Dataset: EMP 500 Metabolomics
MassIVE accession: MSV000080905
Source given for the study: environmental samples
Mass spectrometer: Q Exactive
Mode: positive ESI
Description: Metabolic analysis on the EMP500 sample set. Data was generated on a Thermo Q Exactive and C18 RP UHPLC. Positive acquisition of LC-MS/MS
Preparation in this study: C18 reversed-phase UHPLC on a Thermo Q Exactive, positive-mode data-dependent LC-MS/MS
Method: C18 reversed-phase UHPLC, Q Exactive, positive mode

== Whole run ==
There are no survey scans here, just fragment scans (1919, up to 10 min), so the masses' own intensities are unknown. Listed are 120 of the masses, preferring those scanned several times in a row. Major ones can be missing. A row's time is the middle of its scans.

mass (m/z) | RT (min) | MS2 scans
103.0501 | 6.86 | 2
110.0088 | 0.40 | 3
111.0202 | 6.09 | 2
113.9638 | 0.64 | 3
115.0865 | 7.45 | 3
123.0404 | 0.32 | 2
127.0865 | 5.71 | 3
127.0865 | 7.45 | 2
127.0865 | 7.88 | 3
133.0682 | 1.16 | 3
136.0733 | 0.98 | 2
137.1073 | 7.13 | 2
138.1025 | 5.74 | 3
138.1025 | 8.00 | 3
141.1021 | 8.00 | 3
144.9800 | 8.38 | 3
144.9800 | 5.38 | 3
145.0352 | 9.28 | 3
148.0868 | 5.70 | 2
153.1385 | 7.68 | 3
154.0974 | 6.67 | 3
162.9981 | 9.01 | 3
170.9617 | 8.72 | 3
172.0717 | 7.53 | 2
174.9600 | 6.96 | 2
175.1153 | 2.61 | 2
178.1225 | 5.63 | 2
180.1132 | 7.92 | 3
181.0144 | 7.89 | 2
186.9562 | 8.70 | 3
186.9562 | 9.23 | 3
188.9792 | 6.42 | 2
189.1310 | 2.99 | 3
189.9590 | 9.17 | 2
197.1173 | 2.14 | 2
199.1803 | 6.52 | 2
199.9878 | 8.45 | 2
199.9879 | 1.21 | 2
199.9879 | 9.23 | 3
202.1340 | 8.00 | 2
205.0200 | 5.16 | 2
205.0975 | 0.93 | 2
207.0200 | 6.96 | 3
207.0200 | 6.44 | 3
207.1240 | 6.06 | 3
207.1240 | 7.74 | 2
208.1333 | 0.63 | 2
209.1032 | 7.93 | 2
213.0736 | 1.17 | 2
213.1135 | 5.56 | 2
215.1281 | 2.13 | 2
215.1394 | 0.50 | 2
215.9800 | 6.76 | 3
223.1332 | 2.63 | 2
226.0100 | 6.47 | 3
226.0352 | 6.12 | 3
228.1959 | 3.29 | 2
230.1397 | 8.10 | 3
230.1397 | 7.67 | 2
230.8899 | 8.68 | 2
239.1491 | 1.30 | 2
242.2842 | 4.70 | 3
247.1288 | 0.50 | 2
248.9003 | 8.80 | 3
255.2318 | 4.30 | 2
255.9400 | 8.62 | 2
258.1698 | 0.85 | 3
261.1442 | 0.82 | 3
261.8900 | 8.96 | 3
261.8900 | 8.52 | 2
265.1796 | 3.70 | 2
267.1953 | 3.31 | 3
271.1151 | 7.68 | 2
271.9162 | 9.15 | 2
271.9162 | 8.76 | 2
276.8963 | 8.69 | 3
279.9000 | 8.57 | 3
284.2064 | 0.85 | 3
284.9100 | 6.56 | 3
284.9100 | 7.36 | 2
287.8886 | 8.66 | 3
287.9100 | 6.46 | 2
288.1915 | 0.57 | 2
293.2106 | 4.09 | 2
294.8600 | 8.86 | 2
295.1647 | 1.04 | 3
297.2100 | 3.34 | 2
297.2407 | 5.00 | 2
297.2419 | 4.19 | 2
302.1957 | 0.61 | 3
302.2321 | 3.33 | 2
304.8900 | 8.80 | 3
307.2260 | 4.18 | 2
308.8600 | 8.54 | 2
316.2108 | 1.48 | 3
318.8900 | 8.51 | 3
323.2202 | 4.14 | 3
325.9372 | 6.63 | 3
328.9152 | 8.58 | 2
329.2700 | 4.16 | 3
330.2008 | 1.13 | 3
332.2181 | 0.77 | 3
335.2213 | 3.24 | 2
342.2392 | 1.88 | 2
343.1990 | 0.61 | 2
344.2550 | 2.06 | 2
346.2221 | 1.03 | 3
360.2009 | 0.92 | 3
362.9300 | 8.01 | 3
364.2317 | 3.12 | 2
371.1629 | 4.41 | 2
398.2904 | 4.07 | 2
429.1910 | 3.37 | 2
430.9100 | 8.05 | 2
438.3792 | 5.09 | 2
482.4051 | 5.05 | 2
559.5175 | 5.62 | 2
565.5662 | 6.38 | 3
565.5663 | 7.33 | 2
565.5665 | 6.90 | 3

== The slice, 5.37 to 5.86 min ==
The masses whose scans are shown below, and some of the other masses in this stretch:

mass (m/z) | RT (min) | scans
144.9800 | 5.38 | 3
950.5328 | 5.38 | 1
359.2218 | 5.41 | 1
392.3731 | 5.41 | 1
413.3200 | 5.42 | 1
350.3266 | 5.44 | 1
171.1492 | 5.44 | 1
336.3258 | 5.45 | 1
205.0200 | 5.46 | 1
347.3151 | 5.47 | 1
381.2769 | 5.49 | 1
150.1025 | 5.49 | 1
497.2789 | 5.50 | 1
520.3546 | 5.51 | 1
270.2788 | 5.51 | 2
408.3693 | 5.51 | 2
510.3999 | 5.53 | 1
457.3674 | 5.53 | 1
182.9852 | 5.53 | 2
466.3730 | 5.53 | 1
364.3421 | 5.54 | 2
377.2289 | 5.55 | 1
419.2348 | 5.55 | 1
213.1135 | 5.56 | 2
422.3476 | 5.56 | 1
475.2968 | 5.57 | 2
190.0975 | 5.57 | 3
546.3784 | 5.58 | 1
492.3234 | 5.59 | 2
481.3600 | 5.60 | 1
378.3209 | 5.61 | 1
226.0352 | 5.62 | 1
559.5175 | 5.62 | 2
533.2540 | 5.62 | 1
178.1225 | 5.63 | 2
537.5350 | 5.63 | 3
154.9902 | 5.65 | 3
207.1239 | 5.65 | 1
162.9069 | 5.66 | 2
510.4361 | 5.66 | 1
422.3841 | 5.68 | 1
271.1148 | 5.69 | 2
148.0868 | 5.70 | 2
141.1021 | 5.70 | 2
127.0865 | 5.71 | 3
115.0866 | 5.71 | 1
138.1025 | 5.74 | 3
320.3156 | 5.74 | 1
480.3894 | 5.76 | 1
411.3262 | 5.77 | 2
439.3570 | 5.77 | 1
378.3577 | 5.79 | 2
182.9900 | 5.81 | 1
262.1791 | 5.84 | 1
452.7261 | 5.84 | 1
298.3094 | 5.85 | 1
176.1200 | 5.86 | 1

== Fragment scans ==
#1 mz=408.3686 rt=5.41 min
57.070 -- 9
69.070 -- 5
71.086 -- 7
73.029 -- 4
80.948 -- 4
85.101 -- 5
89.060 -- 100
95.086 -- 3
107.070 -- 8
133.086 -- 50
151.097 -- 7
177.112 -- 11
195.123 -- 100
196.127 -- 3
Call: Tentatively 2-[2-[2-(2-tetradecoxyethoxy)ethoxy]ethoxy]ethanol, CCCCCCCCCCCCCCOCCOCCOCCOCCO or a related isomer (C22H46O5, [M+NH4]+). Confidence 0.63.

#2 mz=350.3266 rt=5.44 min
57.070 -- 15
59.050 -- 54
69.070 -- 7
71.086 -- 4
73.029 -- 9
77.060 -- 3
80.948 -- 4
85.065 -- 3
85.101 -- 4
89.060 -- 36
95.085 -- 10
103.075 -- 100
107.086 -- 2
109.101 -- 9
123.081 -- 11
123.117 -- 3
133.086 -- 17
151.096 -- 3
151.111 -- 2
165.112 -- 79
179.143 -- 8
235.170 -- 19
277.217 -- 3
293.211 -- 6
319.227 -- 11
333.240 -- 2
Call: Tentatively 1-[2-[2-(2-methoxyethoxy)ethoxy]ethoxy]dodecane, CCCCCCCCCCCCOCCOCCOCCOC or a related isomer (C19H40O4, [M+NH4]+). Confidence 0.61.

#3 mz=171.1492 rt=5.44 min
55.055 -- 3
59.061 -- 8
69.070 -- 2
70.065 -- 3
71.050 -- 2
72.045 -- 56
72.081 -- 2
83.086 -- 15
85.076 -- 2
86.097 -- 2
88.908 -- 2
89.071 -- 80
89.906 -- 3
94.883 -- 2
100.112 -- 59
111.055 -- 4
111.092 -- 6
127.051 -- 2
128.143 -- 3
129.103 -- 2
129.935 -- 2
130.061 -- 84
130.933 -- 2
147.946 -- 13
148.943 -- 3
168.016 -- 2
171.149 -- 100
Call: Fragment formulas: 111.092 C6H11N2+, 100.112 C6H14N+, 89.071 C3H9N2O+, 83.086 C6H11+, 72.045 C3H6NO+, 59.061 C2H7N2+. C9H19N2O+; most likely C9H18N2O as [M+H]+. No structure assigned. Confidence 0.91.

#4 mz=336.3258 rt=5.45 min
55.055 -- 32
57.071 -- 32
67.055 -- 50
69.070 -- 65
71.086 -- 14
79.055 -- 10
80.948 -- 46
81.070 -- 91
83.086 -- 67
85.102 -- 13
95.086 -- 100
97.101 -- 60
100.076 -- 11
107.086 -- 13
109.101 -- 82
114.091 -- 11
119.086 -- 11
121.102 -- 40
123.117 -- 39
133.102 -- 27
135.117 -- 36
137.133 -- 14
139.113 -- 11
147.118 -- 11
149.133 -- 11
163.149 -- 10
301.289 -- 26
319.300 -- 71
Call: Precursor loses NH3 to 319.300, H2O + NH3 to 301.289. Assigned product ions: 95.086 C7H11+, 81.070 C6H9+. A weak lead: FA 22:2 amide, C22H41NO, [M+H]+. Confidence 0.61.

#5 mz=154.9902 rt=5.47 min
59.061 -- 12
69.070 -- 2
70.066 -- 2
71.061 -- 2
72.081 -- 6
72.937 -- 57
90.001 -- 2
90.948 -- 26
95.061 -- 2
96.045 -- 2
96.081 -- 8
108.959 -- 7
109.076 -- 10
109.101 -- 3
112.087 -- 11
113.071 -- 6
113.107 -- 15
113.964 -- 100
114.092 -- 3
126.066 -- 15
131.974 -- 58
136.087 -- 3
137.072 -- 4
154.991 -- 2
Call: Reads as inorganic or metal-containing ion. Confidence 0.80.

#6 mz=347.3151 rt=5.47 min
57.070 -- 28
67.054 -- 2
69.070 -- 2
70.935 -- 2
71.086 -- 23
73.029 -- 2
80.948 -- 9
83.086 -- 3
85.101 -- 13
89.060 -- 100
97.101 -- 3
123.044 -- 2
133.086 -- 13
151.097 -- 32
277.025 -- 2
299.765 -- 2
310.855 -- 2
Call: Peaks explained: 151.097 C6H15O4+, 85.101 C6H13+, 71.086 C5H11+, 57.070 C4H9+. Likely 2-[2-(2-tetradecoxyethoxy)ethoxy]ethanol, CCCCCCCCCCCCCCOCCOCCOCCO or a close isomer (C20H42O4, [M+H]+). Confidence 0.71.

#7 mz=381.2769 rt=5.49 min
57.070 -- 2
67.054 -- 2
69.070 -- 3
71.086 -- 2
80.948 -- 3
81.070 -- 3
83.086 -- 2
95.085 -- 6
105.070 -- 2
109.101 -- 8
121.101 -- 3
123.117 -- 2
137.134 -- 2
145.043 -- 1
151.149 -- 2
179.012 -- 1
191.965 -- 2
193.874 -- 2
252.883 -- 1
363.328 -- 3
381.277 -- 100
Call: The ion is C24H38NaO2+. Another ion of the same compound would help confirm this. Confidence 0.94.

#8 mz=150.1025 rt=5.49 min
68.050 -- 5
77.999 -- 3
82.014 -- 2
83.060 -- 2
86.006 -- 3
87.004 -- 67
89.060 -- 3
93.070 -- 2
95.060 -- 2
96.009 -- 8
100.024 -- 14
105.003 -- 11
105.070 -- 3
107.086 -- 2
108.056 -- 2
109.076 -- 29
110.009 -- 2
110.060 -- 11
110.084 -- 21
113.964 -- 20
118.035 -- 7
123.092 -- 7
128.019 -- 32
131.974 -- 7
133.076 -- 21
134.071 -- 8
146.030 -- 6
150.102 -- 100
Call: Precursor loses NH3 to 133.076, HCN to 123.092. The ion is C8H12N3+. This scan alone may not settle the call.

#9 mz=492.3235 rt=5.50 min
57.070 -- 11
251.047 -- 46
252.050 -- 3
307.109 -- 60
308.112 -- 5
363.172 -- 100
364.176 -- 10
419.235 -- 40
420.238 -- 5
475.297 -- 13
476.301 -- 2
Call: Precursor loses NH3 to 475.297. Assigned ions: 475.297 C28H44O4P+, 419.235 C24H36O4P+, 363.172 C20H28O4P+, 307.109 C16H20O4P+, 251.047 C12H12O4P+, 57.070 C4H9+. Tentatively bis(2,4-ditert-butylphenyl) hydrogen phosphate, CC(C)(C)c1ccc(OP(=O)(O)Oc2ccc(C(C)(C)C)cc2C(C)(C)C)c(C(C)(C)C)c1 (C28H43O4P, [M+NH4]+). Confidence 0.64.
Ranked candidates for C28H43O4P [M+NH4]+: bis(2,4-ditert-butylphenyl) hydrogen phosphate, CC(C)(C)c1ccc(OP(=O)(O)Oc2ccc(C(C)(C)C)cc2C(C)(C)C)c(C(C)(C)C)c1 (0.64); bis(2,6-ditert-butylphenyl) hydrogen phosphate, CC(C)(C)c1cccc(C(C)(C)C)c1OP(=O)(O)Oc1c(C(C)(C)C)cccc1C(C)(C)C (0.04); bis(3,5-ditert-butylphenyl) hydrogen phosphate, CC(C)(C)c1cc(OP(=O)(O)Oc2cc(C(C)(C)C)cc(C(C)(C)C)c2)cc(C(C)(C)C)c1 (0.03); other (0.29)

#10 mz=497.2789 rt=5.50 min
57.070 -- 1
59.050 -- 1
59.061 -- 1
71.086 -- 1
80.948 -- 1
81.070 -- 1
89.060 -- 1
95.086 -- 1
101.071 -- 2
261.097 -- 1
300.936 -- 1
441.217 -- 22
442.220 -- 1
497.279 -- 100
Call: Precursor loses C4H8 to 441.217. Tentative composition C24H41N4O5S+. This scan alone may not settle the call. Confidence 0.67.
Ranked candidates for C24H40N4O5S [M+H]+: Cc1c(C)c(S(=O)(=O)NC(N)=NCCCC(N)C(=O)OC(C)(C)C)c(C)c2c1OC(C)(C)CC2 (0.36); other (0.64)

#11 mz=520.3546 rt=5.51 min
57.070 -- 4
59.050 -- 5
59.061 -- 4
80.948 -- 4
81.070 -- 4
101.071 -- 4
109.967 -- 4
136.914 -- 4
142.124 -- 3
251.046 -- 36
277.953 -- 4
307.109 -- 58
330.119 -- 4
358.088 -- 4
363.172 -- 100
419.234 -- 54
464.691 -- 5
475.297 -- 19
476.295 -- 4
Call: Precursor loses C2H7N to 475.297. Tentatively bis(2,4-ditert-butylphenyl) ethyl phosphate, CCOP(=O)(Oc1ccc(C(C)(C)C)cc1C(C)(C)C)Oc1ccc(C(C)(C)C)cc1C(C)(C)C (C30H47O4P, [M+NH4]+). Confidence 0.63.
Ranked candidates for C30H47O4P [M+NH4]+: bis(2,4-ditert-butylphenyl) ethyl phosphate, CCOP(=O)(Oc1ccc(C(C)(C)C)cc1C(C)(C)C)Oc1ccc(C(C)(C)C)cc1C(C)(C)C (0.63); other (0.37)

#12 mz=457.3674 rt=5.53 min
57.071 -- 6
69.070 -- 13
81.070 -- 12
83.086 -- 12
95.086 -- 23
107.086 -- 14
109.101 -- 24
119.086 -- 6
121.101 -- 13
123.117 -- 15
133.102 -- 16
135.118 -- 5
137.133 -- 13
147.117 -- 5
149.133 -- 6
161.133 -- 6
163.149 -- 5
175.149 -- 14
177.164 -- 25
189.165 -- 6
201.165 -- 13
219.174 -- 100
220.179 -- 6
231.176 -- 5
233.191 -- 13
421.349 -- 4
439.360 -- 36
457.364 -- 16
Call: C30H49O3+; most likely C30H48O3 as [M+H]+. No structure assigned. This scan alone may not settle the call. Confidence 0.88.

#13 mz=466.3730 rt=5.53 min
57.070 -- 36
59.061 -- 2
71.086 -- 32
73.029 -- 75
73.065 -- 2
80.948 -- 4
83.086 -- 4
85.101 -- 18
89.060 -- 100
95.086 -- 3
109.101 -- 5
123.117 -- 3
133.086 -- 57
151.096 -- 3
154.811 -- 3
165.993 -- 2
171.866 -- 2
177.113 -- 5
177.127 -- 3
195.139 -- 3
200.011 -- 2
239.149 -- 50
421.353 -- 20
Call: Precursor loses CH3NO to 421.353. C24H52NO7+; most likely C24H48O7 as [M+NH4]+. No structure assigned. This scan alone may not settle the call. Confidence 0.87.
Ranked candidates for C24H48O7 [M+NH4]+: CCCCCCCCCCCCCOCCOCCOCCOCCOCC(=O)OC (0.45); CCCCCCCCCCCCCOCCOCCOCCOCCOCCC(=O)O (0.14); other (0.41)

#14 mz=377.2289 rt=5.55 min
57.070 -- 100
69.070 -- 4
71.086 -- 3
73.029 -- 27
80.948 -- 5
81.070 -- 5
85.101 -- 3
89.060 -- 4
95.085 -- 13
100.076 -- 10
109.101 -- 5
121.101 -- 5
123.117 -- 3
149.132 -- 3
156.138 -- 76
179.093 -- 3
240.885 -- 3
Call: Small ions: 121.101 C9H13+, 95.085 C7H11+, 81.070 C6H9+, 73.029 C3H5O2+, 57.070 C4H9+. Tentative formulas, best first: C17H33N2O7+ 0.54. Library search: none.

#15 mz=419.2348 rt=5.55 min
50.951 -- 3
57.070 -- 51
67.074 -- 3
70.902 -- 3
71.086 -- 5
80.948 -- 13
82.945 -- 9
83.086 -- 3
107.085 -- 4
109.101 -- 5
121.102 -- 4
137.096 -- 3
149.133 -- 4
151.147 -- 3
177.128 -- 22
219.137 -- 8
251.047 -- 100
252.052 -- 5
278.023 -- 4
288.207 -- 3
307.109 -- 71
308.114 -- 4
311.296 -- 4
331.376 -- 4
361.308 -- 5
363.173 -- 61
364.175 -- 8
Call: C24H36O4P+; most likely C24H35O4P as [M+H]+. No structure assigned. Confidence 0.95.
Ranked candidates for C24H35O4P [M+H]+: CC(C)(C)c1ccc(OP(=O)(O)Oc2ccccc2C(C)(C)C)c(C(C)(C)C)c1 (0.22); CC(C)(C)c1ccc(OP(=O)(O)Oc2ccc(C(C)(C)C)cc2C(C)(C)C)cc1 (in silico) (0.05); other (0.73)

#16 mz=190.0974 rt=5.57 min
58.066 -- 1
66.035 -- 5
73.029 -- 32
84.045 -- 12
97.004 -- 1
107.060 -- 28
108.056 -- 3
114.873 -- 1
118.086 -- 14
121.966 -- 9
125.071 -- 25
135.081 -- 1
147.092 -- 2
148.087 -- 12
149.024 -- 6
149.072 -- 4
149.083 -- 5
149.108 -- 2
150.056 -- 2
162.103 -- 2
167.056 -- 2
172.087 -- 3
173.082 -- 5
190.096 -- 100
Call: Precursor loses C2H2O to 148.087. Small ions: 147.092 C9H11N2+, 107.060 C6H7N2+, 84.045 C4H6NO+, 66.035 C4H4N+. No formula scored well. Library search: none.

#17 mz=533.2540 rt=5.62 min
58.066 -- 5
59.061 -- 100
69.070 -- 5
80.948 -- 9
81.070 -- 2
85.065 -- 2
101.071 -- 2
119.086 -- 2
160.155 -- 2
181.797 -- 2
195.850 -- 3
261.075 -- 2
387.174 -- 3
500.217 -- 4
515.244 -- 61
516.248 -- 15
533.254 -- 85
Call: Precursor loses H2O to 515.244. C33H33N4O3+; most likely C33H32N4O3 as [M+H]+. No structure assigned. This scan alone may not settle the call. Confidence 0.75.

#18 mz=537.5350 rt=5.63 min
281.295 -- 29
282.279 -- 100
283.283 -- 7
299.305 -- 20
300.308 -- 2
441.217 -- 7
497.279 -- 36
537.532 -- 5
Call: Assigned product ions: 299.305 C18H39N2O+, 282.279 C18H36NO+, 281.295 C18H37N2+. Tentatively N-[2-(hexadecanoylamino)ethyl]hexadecanamide, CCCCCCCCCCCCCCCC(=O)NCCNC(=O)CCCCCCCCCCCCCCC or a related isomer (C34H68N2O2, [M+H]+). Confidence 0.66. Likely class: Fatty Acyls.

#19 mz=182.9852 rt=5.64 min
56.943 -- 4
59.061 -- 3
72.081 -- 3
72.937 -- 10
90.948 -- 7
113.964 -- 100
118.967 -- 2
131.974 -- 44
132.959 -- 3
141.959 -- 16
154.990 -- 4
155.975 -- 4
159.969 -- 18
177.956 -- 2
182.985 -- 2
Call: Reads as inorganic or metal-containing ion. Confidence 0.80.

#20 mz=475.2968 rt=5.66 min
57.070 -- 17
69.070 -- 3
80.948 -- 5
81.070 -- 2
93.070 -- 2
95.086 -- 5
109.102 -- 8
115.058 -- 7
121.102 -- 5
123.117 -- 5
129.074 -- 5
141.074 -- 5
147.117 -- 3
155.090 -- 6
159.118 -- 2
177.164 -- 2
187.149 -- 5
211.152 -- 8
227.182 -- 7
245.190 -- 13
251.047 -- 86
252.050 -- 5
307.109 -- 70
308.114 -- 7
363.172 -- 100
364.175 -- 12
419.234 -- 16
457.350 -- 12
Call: Appears at about the same time as scan 9, and together they fit one molecule, C28H43O4P, as [M+NH4]+ there and [M+H]+ here. Precursor loses C4H8 to 419.234. Assigned product ions: 363.172 C20H28O4P+, 307.109 C16H20O4P+, 251.047 C12H12O4P+, 57.070 C4H9+. Tentatively bis(2,4-ditert-butylphenyl) hydrogen phosphate, CC(C)(C)c1ccc(OP(=O)(O)Oc2ccc(C(C)(C)C)cc2C(C)(C)C)c(C(C)(C)C)c1 (C28H43O4P, [M+H]+). Confidence 0.55.
Ranked candidates for C28H43O4P [M+H]+: bis(2,4-ditert-butylphenyl) hydrogen phosphate, CC(C)(C)c1ccc(OP(=O)(O)Oc2ccc(C(C)(C)C)cc2C(C)(C)C)c(C(C)(C)C)c1 (0.55); other (0.45)

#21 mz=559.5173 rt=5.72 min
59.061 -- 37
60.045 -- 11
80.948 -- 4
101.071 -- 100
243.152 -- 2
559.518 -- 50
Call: Tentatively N-[2-(hexadecanoylamino)ethyl]hexadecanamide, CCCCCCCCCCCCCCCC(=O)NCCNC(=O)CCCCCCCCCCCCCCC or a related isomer (C34H68N2O2, [M+Na]+). Another ion of the same compound would help confirm this. Confidence 0.57.

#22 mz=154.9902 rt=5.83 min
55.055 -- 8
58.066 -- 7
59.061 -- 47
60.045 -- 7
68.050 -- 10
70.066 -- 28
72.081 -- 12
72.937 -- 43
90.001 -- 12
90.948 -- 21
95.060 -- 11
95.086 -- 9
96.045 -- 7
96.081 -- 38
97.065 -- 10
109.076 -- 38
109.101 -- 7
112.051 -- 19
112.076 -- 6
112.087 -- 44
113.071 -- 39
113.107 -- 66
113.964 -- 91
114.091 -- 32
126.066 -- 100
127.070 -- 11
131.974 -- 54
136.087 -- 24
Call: Likely iron adduct ion: FeC4H7N2O+. Confidence 0.93.

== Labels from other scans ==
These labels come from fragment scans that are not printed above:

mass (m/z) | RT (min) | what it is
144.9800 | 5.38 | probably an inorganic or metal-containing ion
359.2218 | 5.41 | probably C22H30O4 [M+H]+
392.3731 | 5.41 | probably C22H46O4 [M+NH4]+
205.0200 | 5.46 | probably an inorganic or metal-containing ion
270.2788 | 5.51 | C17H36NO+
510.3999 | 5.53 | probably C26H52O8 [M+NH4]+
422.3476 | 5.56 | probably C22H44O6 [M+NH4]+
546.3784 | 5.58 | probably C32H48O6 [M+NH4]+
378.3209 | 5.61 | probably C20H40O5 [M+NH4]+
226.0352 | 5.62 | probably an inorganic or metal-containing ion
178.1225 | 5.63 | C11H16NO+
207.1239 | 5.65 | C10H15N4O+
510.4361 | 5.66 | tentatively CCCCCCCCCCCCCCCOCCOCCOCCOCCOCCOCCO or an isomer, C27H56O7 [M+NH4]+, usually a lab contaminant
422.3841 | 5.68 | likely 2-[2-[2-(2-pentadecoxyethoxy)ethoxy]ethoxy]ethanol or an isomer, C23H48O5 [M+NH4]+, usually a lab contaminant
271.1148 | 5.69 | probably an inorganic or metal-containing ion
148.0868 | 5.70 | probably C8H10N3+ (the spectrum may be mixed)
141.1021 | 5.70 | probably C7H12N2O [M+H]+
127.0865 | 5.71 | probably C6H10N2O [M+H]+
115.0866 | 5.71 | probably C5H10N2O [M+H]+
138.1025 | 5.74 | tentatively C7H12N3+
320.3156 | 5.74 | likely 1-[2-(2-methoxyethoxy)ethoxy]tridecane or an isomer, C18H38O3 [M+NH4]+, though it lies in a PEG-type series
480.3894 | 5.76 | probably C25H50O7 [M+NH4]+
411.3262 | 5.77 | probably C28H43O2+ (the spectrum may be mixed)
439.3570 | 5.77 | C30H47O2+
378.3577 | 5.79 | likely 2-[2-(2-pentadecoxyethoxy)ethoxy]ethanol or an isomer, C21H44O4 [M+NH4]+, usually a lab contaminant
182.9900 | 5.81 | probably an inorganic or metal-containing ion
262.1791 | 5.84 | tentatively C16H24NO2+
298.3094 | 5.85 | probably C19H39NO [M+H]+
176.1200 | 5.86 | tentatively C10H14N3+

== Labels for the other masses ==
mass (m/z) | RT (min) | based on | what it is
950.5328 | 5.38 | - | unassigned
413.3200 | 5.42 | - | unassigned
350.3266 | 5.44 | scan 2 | tentatively 1-[2-[2-(2-methoxyethoxy)ethoxy]ethoxy]dodecane or an isomer, C19H40O4 [M+NH4]+, usually a lab contaminant
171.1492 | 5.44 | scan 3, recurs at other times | probably C9H18N2O [M+H]+ (perhaps background, or a peak's tail)
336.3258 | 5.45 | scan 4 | tentatively FA 22:2 amide, C22H41NO [M+H]+, usually a lab contaminant
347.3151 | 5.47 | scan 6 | likely 2-[2-(2-tetradecoxyethoxy)ethoxy]ethanol or an isomer, C20H42O4 [M+H]+, usually a lab contaminant
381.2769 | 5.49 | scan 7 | probably C24H38NaO2+
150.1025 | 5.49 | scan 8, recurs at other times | probably C8H12N3+ (perhaps background, or a peak's tail)
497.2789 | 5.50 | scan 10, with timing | tentatively C24H41N4O5S+, though it may just be [M+Na]+ of the molecule that gives 475.2968 (C28H43O4P), usually a lab contaminant
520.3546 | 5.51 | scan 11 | tentatively bis(2,4-ditert-butylphenyl) ethyl phosphate, C30H47O4P [M+NH4]+, usually a lab contaminant
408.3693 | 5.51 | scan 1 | tentatively 2-[2-[2-(2-tetradecoxyethoxy)ethoxy]ethoxy]ethanol or an isomer, C22H46O5 [M+NH4]+, usually a lab contaminant
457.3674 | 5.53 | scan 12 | probably C30H48O3 [M+H]+
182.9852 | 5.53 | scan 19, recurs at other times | probably an inorganic or metal-containing ion (perhaps background, or a peak's tail)
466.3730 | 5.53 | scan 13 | probably C24H48O7 [M+NH4]+
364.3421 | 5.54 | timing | probably [M+NH4]+ of the molecule that gives 347.3151 (likely 2-[2-(2-tetradecoxyethoxy)ethoxy]ethanol or an isomer), usually a lab contaminant
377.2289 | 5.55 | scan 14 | unassigned
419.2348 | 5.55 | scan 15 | probably C24H35O4P [M+H]+
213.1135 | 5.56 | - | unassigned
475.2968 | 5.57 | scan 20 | tentatively bis(2,4-ditert-butylphenyl) hydrogen phosphate, C28H43O4P [M+H]+, usually a lab contaminant
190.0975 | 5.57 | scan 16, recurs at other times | unassigned (perhaps background, or a peak's tail)
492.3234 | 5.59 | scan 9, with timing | probably [M+NH4]+ of the molecule that gives 475.2968 (C28H43O4P), usually a lab contaminant
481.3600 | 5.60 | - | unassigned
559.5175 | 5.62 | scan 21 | tentatively N-[2-(hexadecanoylamino)ethyl]hexadecanamide or an isomer, C34H68N2O2 [M+Na]+, usually a lab contaminant
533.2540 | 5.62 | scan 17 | probably C33H32N4O3 [M+H]+
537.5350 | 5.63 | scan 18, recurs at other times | tentatively N-[2-(hexadecanoylamino)ethyl]hexadecanamide or an isomer, C34H68N2O2 [M+H]+, usually a lab contaminant (perhaps background, or a peak's tail)
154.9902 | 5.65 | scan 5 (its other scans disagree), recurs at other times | probably an inorganic or metal-containing ion (perhaps background, or a peak's tail)
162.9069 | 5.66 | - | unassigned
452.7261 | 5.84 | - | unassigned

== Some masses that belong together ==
- At 5.47 min, 2 masses probably come from one molecule, likely 2-[2-(2-tetradecoxyethoxy)ethoxy]ethanol or an isomer (C20H42O4), usually a lab contaminant: 347.3151 [M+H]+ and 364.3421 [M+NH4]+.
- At 5.57 min, 2 masses probably come from one molecule, tentatively bis(2,4-ditert-butylphenyl) hydrogen phosphate (C28H43O4P), usually a lab contaminant: 475.2968 [M+H]+ and 492.3234 [M+NH4]+.